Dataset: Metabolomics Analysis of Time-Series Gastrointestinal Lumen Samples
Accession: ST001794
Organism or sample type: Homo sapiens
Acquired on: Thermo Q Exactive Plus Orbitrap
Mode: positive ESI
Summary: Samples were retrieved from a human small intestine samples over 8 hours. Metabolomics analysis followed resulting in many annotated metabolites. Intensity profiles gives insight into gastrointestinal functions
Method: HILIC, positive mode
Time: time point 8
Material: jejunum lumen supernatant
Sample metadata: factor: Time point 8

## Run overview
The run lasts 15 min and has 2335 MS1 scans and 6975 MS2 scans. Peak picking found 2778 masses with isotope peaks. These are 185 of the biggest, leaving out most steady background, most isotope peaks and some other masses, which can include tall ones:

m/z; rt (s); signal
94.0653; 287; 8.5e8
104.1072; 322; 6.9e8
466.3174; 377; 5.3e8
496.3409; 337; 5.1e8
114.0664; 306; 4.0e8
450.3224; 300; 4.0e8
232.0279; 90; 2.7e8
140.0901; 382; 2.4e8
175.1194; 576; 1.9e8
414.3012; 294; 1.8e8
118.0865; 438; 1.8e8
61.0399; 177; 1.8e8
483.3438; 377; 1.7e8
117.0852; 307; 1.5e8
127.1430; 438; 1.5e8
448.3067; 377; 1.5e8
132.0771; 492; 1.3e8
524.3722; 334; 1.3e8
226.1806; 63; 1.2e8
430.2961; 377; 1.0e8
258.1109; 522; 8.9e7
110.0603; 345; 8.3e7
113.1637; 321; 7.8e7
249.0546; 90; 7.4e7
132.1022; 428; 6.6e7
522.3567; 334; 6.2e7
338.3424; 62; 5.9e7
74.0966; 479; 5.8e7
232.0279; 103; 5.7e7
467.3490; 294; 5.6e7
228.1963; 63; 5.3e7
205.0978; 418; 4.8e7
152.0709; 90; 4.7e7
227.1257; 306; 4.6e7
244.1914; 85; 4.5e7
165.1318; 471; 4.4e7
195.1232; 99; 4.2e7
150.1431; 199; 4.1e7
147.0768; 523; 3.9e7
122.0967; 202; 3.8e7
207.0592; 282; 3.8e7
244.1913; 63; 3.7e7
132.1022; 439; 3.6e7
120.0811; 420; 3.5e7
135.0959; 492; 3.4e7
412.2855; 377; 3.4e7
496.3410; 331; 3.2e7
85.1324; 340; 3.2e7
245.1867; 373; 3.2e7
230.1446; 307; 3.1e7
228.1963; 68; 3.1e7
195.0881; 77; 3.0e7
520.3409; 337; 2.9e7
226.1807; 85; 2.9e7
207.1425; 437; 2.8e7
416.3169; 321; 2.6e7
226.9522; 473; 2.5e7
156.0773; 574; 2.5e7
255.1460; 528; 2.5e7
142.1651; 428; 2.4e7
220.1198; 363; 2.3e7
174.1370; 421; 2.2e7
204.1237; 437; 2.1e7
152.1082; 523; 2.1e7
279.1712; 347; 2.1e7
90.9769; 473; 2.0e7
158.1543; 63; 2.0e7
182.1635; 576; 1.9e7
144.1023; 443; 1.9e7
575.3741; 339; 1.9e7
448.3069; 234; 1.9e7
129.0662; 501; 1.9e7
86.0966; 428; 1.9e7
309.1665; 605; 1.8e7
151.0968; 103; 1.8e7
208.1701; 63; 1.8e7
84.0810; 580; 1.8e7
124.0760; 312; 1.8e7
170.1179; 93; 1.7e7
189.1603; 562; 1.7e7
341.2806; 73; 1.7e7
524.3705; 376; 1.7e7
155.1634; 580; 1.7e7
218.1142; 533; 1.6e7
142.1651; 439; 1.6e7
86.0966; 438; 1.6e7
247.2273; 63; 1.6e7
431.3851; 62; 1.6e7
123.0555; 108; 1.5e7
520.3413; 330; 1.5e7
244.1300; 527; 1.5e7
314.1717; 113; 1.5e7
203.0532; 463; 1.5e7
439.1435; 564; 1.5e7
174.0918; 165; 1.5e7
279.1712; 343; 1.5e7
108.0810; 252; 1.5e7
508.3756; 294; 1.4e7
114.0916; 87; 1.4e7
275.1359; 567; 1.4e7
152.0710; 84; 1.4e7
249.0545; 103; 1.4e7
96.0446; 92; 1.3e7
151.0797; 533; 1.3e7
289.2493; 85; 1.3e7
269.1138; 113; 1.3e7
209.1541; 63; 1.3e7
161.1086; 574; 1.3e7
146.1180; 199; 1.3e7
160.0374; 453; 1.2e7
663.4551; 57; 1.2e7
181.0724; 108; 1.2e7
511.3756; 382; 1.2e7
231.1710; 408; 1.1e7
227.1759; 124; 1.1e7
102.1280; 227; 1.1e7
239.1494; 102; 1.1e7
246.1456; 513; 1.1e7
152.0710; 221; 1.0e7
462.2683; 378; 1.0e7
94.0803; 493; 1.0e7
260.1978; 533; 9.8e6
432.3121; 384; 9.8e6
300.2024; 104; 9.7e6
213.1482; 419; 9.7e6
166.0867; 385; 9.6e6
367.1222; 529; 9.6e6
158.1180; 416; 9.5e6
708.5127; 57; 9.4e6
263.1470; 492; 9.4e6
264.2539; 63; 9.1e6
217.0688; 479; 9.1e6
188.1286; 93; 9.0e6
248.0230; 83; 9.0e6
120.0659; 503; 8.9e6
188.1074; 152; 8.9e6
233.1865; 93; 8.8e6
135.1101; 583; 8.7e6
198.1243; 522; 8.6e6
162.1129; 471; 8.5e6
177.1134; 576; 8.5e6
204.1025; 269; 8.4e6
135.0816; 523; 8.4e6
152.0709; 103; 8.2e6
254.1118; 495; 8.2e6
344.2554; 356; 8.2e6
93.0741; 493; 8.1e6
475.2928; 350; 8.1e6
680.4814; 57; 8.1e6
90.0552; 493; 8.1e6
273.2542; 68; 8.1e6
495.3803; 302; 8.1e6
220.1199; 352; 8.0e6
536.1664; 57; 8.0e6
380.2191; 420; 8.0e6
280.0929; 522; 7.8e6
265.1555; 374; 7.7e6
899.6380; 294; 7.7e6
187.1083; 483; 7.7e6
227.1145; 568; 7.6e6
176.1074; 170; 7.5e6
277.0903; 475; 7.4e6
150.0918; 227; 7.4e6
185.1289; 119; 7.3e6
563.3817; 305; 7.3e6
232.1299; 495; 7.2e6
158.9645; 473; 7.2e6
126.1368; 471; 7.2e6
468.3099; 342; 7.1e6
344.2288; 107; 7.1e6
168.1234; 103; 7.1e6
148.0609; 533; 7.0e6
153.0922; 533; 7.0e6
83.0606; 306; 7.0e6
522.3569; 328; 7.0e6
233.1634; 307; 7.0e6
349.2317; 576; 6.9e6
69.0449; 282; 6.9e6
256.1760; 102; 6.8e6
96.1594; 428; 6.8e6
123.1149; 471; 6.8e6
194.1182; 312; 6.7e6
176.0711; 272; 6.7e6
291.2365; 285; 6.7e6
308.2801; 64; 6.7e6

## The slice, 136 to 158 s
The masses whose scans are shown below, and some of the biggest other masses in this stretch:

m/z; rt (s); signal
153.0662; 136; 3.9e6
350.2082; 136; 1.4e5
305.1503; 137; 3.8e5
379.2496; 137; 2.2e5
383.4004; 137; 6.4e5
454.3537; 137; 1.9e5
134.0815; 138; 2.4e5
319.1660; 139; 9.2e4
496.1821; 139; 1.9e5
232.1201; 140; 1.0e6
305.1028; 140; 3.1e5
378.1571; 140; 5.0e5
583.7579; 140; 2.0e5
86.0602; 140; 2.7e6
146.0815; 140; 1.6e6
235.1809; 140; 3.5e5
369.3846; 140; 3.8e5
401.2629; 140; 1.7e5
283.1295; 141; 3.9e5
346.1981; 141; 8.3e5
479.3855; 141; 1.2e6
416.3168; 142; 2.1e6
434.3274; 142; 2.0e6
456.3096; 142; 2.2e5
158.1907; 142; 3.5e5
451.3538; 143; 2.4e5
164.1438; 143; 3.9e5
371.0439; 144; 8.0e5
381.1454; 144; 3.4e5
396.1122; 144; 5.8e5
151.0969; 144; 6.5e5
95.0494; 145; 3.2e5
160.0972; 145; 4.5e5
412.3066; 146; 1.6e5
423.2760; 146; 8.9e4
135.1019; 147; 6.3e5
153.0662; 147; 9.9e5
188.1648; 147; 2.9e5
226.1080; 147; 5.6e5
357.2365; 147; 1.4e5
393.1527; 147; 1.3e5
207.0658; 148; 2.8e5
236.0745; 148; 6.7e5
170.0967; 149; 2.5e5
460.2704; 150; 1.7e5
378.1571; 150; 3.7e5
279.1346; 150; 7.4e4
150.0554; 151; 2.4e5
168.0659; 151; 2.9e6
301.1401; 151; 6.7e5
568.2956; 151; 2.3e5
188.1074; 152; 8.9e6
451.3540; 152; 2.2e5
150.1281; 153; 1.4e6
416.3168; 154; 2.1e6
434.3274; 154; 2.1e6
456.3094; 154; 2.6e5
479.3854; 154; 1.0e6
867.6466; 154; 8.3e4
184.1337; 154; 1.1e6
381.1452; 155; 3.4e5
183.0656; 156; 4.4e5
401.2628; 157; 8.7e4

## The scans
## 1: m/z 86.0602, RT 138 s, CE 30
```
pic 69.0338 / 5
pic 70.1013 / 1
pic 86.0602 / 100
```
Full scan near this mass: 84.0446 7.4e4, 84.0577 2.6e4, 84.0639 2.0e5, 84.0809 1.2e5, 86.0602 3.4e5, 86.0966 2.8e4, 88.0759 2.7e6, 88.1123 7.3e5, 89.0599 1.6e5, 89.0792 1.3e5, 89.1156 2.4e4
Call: The ion is C4H8NO+. This scan alone may not settle the call.
Peaks: 86.0602 C4H8NO+ precursor; 69.0338 C4H5O+ (NH3 lost)

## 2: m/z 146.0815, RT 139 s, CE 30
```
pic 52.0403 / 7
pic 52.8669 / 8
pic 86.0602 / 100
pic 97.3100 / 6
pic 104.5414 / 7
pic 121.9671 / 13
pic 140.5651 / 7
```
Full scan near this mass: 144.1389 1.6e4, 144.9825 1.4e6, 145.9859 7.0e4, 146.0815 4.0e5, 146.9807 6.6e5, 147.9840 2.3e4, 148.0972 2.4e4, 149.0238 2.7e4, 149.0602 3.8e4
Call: C6H12NO3+; most likely C6H11NO3 as [M+H]+. No structure assigned.
Peaks: 86.0602 C4H8NO+ (C2H4O2 lost)

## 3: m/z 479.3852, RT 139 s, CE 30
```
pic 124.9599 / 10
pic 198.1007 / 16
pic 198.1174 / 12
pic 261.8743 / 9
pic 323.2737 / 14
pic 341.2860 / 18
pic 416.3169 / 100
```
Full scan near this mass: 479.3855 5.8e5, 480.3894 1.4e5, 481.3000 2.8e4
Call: C28H51N2O4+; most likely C28H47NO4 as [M+NH4]+. No structure assigned. Class: Steroids and steroid derivatives.
Peaks: 416.3169 C26H42NO3+; 198.1007 C9H14N2O3+•
Structure candidates for C28H47NO4 [M+NH4]+, most likely first: gamma-aminobutyrolithocholic acid, CC(CCC(=O)NCCCC(=O)O)C1CCC2C3CCC4CC(O)CCC4(C)C3CCC12C: 14%; CCOC1CCC2(C)C(CCC3C2CCC2(C)C(C(C)CCC(=O)NCC(=O)O)CCC32)C1 (in silico): 6%; Glycolithocholic acid ethyl ester, CCOC(=O)CNC(=O)CCC(C)C1CCC2C3CCC4CC(O)CCC4(C)C3CCC12C: 5%; not listed: 75%

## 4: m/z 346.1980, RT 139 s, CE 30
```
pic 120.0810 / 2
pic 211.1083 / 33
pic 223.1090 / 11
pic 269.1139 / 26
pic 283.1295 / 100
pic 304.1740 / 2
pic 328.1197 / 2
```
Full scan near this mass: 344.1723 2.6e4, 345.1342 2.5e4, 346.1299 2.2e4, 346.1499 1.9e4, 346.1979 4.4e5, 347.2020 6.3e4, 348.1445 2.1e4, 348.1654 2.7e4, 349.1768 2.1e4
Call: Tentative formulas, best first: C15H28N3O6+ 0.80. Top candidate: [M+H]+ of C15H27N3O6. Under C15H28N3O6+: fragment formulas: 283.1295 C13H19N2O5+, 269.1139 C12H17N2O5+, 211.1083 C10H15N2O3+.

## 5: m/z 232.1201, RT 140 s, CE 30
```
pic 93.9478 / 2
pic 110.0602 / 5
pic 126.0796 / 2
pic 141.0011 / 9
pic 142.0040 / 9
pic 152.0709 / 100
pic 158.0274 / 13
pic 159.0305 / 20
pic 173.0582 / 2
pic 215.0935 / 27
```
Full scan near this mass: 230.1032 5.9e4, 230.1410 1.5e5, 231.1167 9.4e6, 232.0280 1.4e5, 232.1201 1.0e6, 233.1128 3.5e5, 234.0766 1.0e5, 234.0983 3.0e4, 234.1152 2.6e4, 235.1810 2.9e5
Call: Losses from the precursor: NH3 to 215.0935.

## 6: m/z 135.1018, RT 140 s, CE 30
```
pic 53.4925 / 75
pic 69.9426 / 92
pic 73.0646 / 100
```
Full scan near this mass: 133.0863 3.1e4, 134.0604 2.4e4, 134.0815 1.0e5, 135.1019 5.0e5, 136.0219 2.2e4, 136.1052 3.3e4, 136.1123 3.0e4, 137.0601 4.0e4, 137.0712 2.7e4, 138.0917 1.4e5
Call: The ion is C6H15O3+. This scan alone may not settle the call. Some main peaks are unassigned, so the spectrum may be mixed.

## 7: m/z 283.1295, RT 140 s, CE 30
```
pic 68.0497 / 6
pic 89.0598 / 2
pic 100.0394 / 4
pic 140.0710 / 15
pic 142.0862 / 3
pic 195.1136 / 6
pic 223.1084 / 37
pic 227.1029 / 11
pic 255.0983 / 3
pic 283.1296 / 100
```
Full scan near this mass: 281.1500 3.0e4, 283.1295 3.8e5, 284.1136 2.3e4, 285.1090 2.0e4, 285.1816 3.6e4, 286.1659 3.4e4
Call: The ion is C13H19N2O5+. Class: Carboxylic acids and derivatives.
Peaks: 283.1296 C13H19N2O5+ precursor; 255.0983 C11H15N2O5+ (C2H4 lost); 227.1029 C10H15N2O4+ (C3H4O lost); 223.1084 C11H15N2O3+ (C2H4O2 lost); 195.1136 C10H15N2O2+ (C3H4O3 lost); 142.0862 C7H12NO2+; 140.0710 C7H10NO2+; 100.0394 C4H6NO2+; 89.0598 C4H9O2+; 68.0497 C4H6N+

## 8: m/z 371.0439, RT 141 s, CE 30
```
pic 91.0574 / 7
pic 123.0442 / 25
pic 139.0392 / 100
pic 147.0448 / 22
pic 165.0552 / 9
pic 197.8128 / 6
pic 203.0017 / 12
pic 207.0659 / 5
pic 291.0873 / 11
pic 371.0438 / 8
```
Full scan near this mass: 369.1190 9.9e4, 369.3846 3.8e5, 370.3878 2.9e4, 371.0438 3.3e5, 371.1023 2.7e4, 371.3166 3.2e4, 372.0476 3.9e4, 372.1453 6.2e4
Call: C15H15O9S+; most likely C15H14O9S as [M+H]+. No structure assigned. Class: Flavonoids.
Peaks: 371.0438 C15H15O9S+ precursor; 291.0873 C15H15O6+ (SO3 lost); 207.0659 C11H11O4+; 203.0017 C7H7O5S+; 165.0552 C9H9O3+; 147.0448 C9H7O2+; 139.0392 C7H7O3+; 123.0442 C7H7O2+
Structure candidates for C15H14O9S [M+H]+, most likely first: Catechin 3'-sulfate, O=S(=O)(O)Oc1cc(C2Oc3cc(O)cc(O)c3CC2O)ccc1O: 6%; Catechin 4'-sulfate, O=S(=O)(O)Oc1ccc(C2Oc3cc(O)cc(O)c3CC2O)cc1O: 4%; not listed: 90%

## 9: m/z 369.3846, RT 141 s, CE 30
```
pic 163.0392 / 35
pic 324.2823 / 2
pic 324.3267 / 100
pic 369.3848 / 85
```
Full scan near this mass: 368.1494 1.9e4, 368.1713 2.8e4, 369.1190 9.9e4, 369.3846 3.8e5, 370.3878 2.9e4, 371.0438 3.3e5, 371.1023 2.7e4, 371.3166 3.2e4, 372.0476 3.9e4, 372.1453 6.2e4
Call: C23H49N2O+; most likely C23H48N2O as [M+H]+. No structure assigned. This scan alone may not settle the call.
Peaks: 369.3848 C23H49N2O+ precursor; 324.3267 C21H42NO+ (C2H7N lost)

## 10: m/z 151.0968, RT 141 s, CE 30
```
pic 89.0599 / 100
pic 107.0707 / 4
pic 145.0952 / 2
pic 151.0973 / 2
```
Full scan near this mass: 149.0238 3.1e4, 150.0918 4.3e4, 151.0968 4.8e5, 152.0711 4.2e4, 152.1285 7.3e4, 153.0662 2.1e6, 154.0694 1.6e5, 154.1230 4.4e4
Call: C6H15O4+; most likely C6H14O4 as [M+H]+. No structure assigned.
Peaks: 151.0973 C6H15O4+ precursor; 107.0707 C4H11O3+ (C2H4O lost); 89.0599 C4H9O2+ (C2H6O2 lost)
Structure candidates for C6H14O4 [M+H]+, most likely first: Triethylene glycol, OCCOCCOCCO: 11%; not listed: 89%

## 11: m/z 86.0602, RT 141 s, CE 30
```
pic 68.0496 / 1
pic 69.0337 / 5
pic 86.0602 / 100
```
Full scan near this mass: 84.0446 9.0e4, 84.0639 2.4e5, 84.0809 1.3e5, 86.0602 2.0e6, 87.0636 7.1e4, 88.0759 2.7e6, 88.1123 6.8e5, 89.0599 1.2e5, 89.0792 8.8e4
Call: Comes out with scan 2, which has this ion among its fragments, so it may be a piece formed before the scan. Going by this scan only: Tentatively 2-Pyrrolidinone, OC1=NCCC1 or a related isomer (C4H7NO, [M+H]+).
Peaks: 86.0602 C4H8NO+ precursor; 69.0337 C4H5O+ (NH3 lost); 68.0496 C4H6N+ (H2O lost)
Structure candidates, most likely first: 2-Pyrrolidinone, OC1=NCCC1 as [M+H]+: 17%; gamma-Aminobutyric acid, NCCCC(=O)O as [M+H-H2O]+: 5%; not listed: 78%

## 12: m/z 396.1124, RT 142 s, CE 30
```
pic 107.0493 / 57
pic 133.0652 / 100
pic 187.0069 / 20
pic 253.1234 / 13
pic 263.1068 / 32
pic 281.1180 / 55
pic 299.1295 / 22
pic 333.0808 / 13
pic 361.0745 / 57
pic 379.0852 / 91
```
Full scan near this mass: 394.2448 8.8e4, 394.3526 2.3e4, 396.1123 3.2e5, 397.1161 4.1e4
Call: Tentatively Enterolactone 3''-sulfate, O=C1OCC(Cc2cccc(OS(=O)(=O)O)c2)C1Cc1cccc(O)c1 or a related isomer (C18H18O7S, [M+NH4]+). Class: Furanoid lignans.
Peaks: 379.0852 C18H19O7S+ (NH3 lost); 361.0745 C18H17O6S+ (H2O + NH3 lost); 333.0808 C17H17O5S+ (CH5NO2 lost); 299.1295 C18H19O4+ (H3NO3S lost); 253.1234 C17H17O2+; 187.0069 C7H7O4S+; 133.0652 C9H9O+; 107.0493 C7H7O+

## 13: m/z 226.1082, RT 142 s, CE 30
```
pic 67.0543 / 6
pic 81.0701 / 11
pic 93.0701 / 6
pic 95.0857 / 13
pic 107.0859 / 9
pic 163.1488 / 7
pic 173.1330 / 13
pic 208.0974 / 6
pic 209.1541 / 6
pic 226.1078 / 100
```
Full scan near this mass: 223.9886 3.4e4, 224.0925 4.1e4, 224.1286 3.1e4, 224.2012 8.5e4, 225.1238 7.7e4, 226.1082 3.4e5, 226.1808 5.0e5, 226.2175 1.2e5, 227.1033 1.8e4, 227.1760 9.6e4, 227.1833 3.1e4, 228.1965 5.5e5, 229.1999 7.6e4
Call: The ion is C11H16NO4+. The spectrum may be mixed.
Peaks: 226.1078 C11H16NO4+ precursor; 208.0974 C11H14NO3+ (H2O lost); 107.0859 C8H11+; 95.0857 C7H11+; 93.0701 C7H9+; 81.0701 C6H9+; 67.0543 C5H7+

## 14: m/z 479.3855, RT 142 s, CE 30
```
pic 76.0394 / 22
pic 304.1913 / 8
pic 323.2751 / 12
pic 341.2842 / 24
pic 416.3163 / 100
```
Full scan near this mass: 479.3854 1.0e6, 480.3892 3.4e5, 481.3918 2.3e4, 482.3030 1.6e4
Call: C28H51N2O4+; most likely C28H47NO4 as [M+NH4]+. No structure assigned. Class: Steroids and steroid derivatives.
Peaks: 416.3163 C26H42NO3+; 76.0394 C2H6NO2+
Structure candidates for C28H47NO4 [M+NH4]+, most likely first: gamma-aminobutyrolithocholic acid, CC(CCC(=O)NCCCC(=O)O)C1CCC2C3CCC4CC(O)CCC4(C)C3CCC12C: 14%; CCOC1CCC2(C)C(CCC3C2CCC2(C)C(C(C)CCC(=O)NCC(=O)O)CCC32)C1 (in silico): 6%; Glycolithocholic acid ethyl ester, CCOC(=O)CNC(=O)CCC(C)C1CCC2C3CCC4CC(O)CCC4(C)C3CCC12C: 5%; not listed: 75%

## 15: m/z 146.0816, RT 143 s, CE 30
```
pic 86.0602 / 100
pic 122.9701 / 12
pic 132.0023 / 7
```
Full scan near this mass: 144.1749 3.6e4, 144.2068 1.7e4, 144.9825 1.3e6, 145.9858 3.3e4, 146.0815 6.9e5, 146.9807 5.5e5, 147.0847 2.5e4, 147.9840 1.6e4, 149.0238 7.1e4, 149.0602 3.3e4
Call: C6H12NO3+; most likely C6H11NO3 as [M+H]+. No structure assigned.
Peaks: 86.0602 C4H8NO+ (C2H4O2 lost)

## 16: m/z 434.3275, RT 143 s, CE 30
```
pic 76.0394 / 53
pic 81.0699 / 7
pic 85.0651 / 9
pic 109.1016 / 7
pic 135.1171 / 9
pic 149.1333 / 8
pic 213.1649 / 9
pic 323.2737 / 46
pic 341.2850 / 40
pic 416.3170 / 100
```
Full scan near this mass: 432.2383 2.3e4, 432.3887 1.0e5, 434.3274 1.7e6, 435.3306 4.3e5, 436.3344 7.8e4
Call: [M+H]+ of Glycolithocholic acid (C26H43NO4); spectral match. CC(CCC(=O)NCC(=O)O)C1CCC2C3CCC4CC(O)CCC4(C)C3CCC12C Stereochemistry is not determined.
Peaks: 416.3170 C26H42NO3+ (H2O lost); 341.2850 C24H37O+ (C2H7NO3 lost); 323.2737 C24H35+; 213.1649 C16H21+; 149.1333 C11H17+; 135.1171 C10H15+; 109.1016 C8H13+; 85.0651 C5H9O+; 81.0699 C6H9+; 76.0394 C2H6NO2+

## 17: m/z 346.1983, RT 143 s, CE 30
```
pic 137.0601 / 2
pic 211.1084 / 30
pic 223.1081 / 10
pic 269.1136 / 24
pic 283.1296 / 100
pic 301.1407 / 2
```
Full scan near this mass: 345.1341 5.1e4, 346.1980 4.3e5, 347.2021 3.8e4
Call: Tentative formulas, best first: C15H28N3O6+ 0.88. Top candidate: [M+H]+ of C15H27N3O6. Under C15H28N3O6+: assigned product ions: 283.1296 C13H19N2O5+, 269.1136 C12H17N2O5+, 211.1084 C10H15N2O3+.

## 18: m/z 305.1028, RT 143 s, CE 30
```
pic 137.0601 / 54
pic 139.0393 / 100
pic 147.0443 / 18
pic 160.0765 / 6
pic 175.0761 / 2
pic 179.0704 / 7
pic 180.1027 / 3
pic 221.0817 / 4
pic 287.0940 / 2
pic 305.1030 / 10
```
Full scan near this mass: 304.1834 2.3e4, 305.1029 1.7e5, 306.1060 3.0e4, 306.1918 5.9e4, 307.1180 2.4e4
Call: Tentatively Symplocosidin, COc1cc(C2Oc3cc(O)cc(O)c3CC2O)ccc1O (C16H16O6, [M+H]+).
Peaks: 305.1030 C16H17O6+ precursor; 179.0704 C10H11O3+; 147.0443 C9H7O2+; 139.0393 C7H7O3+; 137.0601 C8H9O2+
Structure candidates for C16H16O6 [M+H]+, most likely first: Symplocosidin, COc1cc(C2Oc3cc(O)cc(O)c3CC2O)ccc1O: 58%; 4'-O-Methylcatechin, COc1ccc(C2Oc3cc(O)cc(O)c3CC2O)cc1O: 10%; not listed: 32%

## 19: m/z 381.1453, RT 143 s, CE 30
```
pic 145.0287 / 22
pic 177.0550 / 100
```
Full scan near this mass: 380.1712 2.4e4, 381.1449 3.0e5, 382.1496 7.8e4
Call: Tentatively COc1cc(C=CC(=O)NC(Cc2c[nH]c3ccccc23)C(=O)O)ccc1O (C21H20N2O5, [M+H]+).
Peaks: 177.0550 C10H9O3+; 145.0287 C9H5O2+
Structure candidates for C21H20N2O5 [M+H]+, most likely first: COc1cc(C=CC(=O)NC(Cc2c[nH]c3ccccc23)C(=O)O)ccc1O: 50%; COc1cc(C=CC(=O)OC(=O)C(N)Cc2c[nH]c3ccccc23)ccc1O (in silico): 4%; not listed: 46%

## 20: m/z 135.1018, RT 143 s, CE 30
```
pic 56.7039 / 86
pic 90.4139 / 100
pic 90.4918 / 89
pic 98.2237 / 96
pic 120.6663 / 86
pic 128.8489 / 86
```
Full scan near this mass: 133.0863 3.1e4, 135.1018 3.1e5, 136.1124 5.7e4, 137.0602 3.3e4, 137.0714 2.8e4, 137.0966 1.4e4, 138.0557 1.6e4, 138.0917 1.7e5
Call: Ion formula probably C6H15O3+. This scan alone may not settle the call. Some main peaks are unassigned, so the spectrum may be mixed.

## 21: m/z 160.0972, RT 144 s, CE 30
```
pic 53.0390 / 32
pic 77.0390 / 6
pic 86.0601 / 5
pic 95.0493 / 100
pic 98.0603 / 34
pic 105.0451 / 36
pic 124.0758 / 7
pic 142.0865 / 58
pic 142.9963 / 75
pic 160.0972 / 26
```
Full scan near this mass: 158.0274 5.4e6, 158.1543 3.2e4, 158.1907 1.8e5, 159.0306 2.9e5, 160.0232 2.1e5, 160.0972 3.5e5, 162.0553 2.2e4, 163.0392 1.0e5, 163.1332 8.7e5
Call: C7H14NO3+; most likely C7H13NO3 as [M+H]+. No structure assigned.
Peaks: 160.0972 C7H14NO3+ precursor; 142.0865 C7H12NO2+ (H2O lost); 124.0758 C7H10NO+ (2 H2O lost); 98.0603 C5H8NO+ (C2H6O2 lost); 95.0493 C6H7O+; 86.0601 C4H8NO+ (C3H6O2 lost); 77.0390 C6H5+; 53.0390 C4H5+
Structure candidates for C7H13NO3 [M+H]+, most likely first: calystegine A3, OC1CC2CCC(O)(N2)C1O: 13%; 8-azabicyclo[3.2.1]octane-1,2,7-triol, OC1CCC2CC(O)C1(O)N2: 8%; not listed: 79%

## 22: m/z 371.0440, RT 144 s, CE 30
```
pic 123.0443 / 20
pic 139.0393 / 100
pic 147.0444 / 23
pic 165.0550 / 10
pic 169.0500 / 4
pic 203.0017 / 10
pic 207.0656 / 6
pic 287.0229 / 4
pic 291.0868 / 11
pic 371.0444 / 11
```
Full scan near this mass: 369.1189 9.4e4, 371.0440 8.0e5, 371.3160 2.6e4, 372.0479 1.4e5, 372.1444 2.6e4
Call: C15H15O9S+; most likely C15H14O9S as [M+H]+. No structure assigned. Class: Flavonoids.
Peaks: 371.0444 C15H15O9S+ precursor; 291.0868 C15H15O6+ (SO3 lost); 207.0656 C11H11O4+; 203.0017 C7H7O5S+; 165.0550 C9H9O3+; 147.0444 C9H7O2+; 139.0393 C7H7O3+; 123.0443 C7H7O2+
Structure candidates for C15H14O9S [M+H]+, most likely first: Catechin 3'-sulfate, O=S(=O)(O)Oc1cc(C2Oc3cc(O)cc(O)c3CC2O)ccc1O: 6%; Catechin 4'-sulfate, O=S(=O)(O)Oc1ccc(C2Oc3cc(O)cc(O)c3CC2O)cc1O: 4%; not listed: 90%

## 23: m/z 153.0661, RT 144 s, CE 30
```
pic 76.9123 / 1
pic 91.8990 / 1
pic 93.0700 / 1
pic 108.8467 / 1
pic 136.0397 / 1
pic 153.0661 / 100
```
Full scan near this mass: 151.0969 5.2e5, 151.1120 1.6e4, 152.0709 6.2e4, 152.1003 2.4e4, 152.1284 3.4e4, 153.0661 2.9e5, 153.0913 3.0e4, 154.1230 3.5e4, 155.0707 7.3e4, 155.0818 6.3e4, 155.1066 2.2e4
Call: C7H9N2O2+; most likely C7H8N2O2 as [M+H]+. No structure assigned.

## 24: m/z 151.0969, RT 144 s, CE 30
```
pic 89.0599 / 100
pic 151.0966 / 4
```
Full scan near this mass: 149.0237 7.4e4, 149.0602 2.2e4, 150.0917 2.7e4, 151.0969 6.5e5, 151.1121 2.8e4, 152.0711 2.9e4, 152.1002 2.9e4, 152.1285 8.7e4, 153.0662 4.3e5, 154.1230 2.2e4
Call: Tentatively Triethylene glycol, OCCOCCOCCO or a related isomer (C6H14O4, [M+H]+). Class: Organooxygen compounds.
Peaks: 151.0966 C6H15O4+ precursor; 89.0599 C4H9O2+ (C2H6O2 lost)
Structure candidates for C6H14O4 [M+H]+, most likely first: Triethylene glycol, OCCOCCOCCO: 46%; not listed: 54%

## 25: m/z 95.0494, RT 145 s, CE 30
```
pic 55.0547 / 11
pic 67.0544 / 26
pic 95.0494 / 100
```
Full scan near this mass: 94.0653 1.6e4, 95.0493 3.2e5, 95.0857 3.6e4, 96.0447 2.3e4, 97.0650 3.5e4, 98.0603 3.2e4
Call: The ion is C6H7O+. This scan alone may not settle the call.
Peaks: 95.0494 C6H7O+ precursor; 67.0544 C5H7+ (CO lost)

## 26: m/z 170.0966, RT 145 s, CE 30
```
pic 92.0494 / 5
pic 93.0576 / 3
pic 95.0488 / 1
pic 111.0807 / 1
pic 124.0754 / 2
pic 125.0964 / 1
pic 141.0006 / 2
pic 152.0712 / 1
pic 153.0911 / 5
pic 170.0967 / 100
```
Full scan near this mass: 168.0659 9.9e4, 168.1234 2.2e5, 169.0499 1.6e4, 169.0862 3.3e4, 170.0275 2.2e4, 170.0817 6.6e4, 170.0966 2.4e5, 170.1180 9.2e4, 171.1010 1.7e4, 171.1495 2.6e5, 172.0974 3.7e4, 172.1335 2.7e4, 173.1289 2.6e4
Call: The ion is C12H12N+.

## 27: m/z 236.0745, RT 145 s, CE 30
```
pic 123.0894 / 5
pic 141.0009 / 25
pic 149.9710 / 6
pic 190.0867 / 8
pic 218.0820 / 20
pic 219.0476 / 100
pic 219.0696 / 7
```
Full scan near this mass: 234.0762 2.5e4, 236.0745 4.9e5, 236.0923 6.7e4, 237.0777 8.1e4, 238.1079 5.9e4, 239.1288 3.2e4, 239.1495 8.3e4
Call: [M+NH4]+ of C12H10O2S, probably Diphenylsulfone, O=S(=O)(c1ccccc1)c1ccccc1.
Peaks: 219.0476 C12H11O2S+ (NH3 lost); 190.0867 C11H12NO2+ (CH2S lost); 141.0009 C6H5O2S+ (C6H9N lost)
Structure candidates for C12H10O2S [M+NH4]+, most likely first: Diphenylsulfone, O=S(=O)(c1ccccc1)c1ccccc1: 89%; not listed: 11%

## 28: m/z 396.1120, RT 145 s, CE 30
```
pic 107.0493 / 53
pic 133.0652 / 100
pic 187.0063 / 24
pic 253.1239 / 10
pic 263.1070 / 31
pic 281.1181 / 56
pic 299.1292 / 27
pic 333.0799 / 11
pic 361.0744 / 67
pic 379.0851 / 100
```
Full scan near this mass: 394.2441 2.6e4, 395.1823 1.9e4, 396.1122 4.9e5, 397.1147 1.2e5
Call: Tentatively Enterolactone 3''-sulfate, O=C1OCC(Cc2cccc(OS(=O)(=O)O)c2)C1Cc1cccc(O)c1 or a related isomer (C18H18O7S, [M+NH4]+).
Peaks: 379.0851 C18H19O7S+ (NH3 lost); 361.0744 C18H17O6S+ (H2O + NH3 lost); 333.0799 C17H17O5S+ (CH5NO2 lost); 299.1292 C18H19O4+ (H3NO3S lost); 253.1239 C17H17O2+; 187.0063 C7H7O4S+; 133.0652 C9H9O+; 107.0493 C7H7O+

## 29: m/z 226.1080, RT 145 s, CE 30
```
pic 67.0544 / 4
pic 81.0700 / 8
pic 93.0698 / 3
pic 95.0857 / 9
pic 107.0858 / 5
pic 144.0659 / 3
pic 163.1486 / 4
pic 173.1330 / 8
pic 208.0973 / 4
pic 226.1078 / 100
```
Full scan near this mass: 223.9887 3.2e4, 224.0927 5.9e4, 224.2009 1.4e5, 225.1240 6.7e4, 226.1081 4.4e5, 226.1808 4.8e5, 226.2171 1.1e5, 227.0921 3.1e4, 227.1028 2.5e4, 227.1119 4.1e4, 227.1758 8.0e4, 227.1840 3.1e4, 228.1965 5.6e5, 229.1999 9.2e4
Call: The ion is C11H16NO4+.
Peaks: 226.1078 C11H16NO4+ precursor; 208.0973 C11H14NO3+ (H2O lost); 144.0659 C6H10NO3+ (C5H6O lost); 107.0858 C8H11+; 95.0857 C7H11+; 93.0698 C7H9+; 81.0700 C6H9+; 67.0544 C5H7+

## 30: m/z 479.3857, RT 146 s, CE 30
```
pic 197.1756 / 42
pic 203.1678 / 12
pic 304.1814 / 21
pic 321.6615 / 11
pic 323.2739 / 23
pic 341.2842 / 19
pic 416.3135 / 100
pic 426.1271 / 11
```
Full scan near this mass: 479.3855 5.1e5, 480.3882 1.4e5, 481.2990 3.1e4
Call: Ion formula probably C28H51N2O4+. This scan alone may not settle the call.

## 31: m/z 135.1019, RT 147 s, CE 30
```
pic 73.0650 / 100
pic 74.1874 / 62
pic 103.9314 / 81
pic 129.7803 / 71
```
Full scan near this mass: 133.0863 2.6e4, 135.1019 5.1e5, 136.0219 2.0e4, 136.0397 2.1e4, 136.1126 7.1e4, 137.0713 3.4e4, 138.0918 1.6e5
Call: The ion is C6H15O3+. This scan alone may not settle the call. Some main peaks are unassigned, so the spectrum may be mixed.

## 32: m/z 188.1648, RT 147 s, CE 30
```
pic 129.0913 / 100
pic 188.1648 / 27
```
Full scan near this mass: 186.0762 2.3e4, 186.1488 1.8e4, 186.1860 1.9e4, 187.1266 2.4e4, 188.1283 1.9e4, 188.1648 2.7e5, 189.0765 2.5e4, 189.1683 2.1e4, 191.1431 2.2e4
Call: The ion is C10H22NO2+. This scan alone may not settle the call.
Peaks: 188.1648 C10H22NO2+ precursor; 129.0913 C7H13O2+ (C3H9N lost)

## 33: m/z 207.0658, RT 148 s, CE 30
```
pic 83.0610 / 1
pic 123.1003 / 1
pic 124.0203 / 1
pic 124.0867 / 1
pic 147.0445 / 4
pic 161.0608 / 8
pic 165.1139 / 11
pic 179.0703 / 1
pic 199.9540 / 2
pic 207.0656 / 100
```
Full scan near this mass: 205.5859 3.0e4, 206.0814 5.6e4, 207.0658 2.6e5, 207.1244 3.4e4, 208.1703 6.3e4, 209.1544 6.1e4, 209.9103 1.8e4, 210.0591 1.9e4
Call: Ion formula probably C11H11O4+. The call may need more than this one scan.

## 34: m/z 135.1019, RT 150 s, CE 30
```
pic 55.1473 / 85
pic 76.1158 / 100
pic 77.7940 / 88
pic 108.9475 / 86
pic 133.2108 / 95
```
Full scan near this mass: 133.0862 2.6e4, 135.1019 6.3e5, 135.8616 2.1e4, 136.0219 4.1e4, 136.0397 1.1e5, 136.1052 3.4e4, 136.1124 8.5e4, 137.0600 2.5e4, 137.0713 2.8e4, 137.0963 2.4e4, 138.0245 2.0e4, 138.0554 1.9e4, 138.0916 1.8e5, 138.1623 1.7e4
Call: The ion is C6H15O3+. This scan alone may not settle the call. Some main peaks are unassigned, so the spectrum may be mixed.

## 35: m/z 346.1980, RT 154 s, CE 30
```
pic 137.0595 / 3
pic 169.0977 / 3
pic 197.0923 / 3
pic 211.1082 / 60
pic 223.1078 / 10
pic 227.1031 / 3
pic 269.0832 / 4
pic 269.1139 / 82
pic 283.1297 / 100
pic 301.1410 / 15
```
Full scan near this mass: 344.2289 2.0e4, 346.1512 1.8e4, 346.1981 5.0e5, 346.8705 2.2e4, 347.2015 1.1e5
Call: Tentative formulas, best first: C15H28N3O6+ 0.88. Top candidate: [M+H]+ of C15H27N3O6. Under C15H28N3O6+: fragments: 301.1410 C13H21N2O6+, 283.1297 C13H19N2O5+, 269.1139 C12H17N2O5+, 211.1082 C10H15N2O3+. Losses from the precursor: C2H7N to 301.1410.

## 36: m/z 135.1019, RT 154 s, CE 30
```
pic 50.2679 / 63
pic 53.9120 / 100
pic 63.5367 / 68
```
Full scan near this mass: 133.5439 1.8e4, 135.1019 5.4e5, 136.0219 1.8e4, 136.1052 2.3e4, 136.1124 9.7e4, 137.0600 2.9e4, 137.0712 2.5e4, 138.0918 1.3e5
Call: Ion formula probably C6H15O3+. This scan alone may not settle the call. Some main peaks are unassigned, so the spectrum may be mixed.

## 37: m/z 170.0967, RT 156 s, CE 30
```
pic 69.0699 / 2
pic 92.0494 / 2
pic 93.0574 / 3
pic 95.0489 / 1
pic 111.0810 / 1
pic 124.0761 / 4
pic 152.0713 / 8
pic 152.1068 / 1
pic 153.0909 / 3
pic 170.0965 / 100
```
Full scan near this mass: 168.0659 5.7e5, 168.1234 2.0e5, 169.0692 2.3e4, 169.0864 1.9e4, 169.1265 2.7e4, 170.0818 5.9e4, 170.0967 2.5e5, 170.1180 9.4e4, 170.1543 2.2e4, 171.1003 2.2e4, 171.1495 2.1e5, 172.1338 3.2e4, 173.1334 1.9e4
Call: The ion is C12H12N+.

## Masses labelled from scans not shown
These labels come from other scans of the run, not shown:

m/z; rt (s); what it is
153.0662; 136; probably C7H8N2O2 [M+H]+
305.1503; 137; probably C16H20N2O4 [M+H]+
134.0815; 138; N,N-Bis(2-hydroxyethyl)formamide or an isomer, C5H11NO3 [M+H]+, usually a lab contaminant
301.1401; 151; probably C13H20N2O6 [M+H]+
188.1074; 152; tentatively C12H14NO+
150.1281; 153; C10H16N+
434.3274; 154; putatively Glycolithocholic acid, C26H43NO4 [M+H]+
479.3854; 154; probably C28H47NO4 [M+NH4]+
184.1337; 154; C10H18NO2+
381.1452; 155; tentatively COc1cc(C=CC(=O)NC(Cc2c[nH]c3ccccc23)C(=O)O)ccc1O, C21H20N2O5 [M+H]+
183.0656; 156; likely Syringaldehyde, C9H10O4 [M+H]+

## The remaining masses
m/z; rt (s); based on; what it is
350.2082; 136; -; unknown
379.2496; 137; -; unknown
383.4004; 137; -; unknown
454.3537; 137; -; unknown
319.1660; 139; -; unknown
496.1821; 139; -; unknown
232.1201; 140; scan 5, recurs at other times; unknown (perhaps background, or a peak's tail)
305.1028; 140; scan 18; tentatively Symplocosidin, C16H16O6 [M+H]+
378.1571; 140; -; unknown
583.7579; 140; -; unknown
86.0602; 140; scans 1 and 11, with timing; tentatively 2-Pyrrolidinone or an isomer, C4H7NO [M+H]+, though it may just be an in-source fragment of the molecule that gives 146.0815 (C6H11NO3)
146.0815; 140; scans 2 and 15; probably C6H11NO3 [M+H]+
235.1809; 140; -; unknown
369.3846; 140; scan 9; probably C23H48N2O [M+H]+
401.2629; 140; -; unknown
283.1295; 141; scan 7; C13H19N2O5+
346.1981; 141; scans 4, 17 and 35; unknown
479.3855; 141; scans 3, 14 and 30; probably C28H47NO4 [M+NH4]+
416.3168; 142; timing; probably [M+H-H2O]+ of the molecule that gives 434.3274 (putatively Glycolithocholic acid)
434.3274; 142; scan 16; putatively Glycolithocholic acid, C26H43NO4 [M+H]+
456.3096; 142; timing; probably [M+Na]+ of the molecule that gives 434.3274 (putatively Glycolithocholic acid)
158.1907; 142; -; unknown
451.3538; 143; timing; probably [M+NH4]+ of the molecule that gives 434.3274 (putatively Glycolithocholic acid)
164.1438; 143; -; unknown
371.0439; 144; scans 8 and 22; probably C15H14O9S [M+H]+
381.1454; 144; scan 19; tentatively COc1cc(C=CC(=O)NC(Cc2c[nH]c3ccccc23)C(=O)O)ccc1O, C21H20N2O5 [M+H]+
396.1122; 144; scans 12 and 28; tentatively Enterolactone 3''-sulfate or an isomer, C18H18O7S [M+NH4]+
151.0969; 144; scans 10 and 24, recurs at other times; tentatively Triethylene glycol or an isomer, C6H14O4 [M+H]+, usually a lab contaminant (perhaps background, or a peak's tail)
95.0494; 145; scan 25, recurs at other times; probably C6H7O+ (perhaps background, or a peak's tail)
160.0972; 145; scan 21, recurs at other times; probably C7H13NO3 [M+H]+ (perhaps background, or a peak's tail)
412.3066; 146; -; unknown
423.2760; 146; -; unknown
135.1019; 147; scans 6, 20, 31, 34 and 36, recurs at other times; probably C6H15O3+ (the spectrum may be mixed) (perhaps background, or a peak's tail)
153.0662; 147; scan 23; probably C7H8N2O2 [M+H]+
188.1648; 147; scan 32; probably C10H22NO2+
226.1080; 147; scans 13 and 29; C11H16NO4+ (the spectrum may be mixed)
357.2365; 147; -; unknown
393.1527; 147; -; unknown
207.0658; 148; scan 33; tentatively C11H11O4+
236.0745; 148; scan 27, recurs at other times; likely Diphenylsulfone, C12H10O2S [M+NH4]+, usually a lab contaminant (perhaps background, or a peak's tail)
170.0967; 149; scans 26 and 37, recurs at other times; probably C12H12N+ (perhaps background, or a peak's tail)
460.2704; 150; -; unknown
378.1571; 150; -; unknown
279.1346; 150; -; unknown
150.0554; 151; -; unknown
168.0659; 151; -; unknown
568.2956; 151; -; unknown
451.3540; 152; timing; probably [M+NH4]+ of the molecule that gives 434.3274 (putatively Glycolithocholic acid)
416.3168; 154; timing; probably [M+H-H2O]+ of the molecule that gives 434.3274 (putatively Glycolithocholic acid)
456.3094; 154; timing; probably [M+Na]+ of the molecule that gives 434.3274 (putatively Glycolithocholic acid)
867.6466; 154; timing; probably [2M+H]+ of the molecule that gives 434.3274 (putatively Glycolithocholic acid)
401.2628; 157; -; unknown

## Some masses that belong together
- At 142 s, 4 masses probably come from one molecule, putatively Glycolithocholic acid (C26H43NO4): 434.3274 [M+H]+, 456.3096 [M+Na]+, 451.3538 [M+NH4]+ and 416.3168 [M+H-H2O]+.
- At 154 s, 5 masses probably come from one molecule, putatively Glycolithocholic acid (C26H43NO4): 434.3274 [M+H]+, 456.3094 [M+Na]+, 451.3540 [M+NH4]+, 416.3168 [M+H-H2O]+ and 867.6466 [2M+H]+.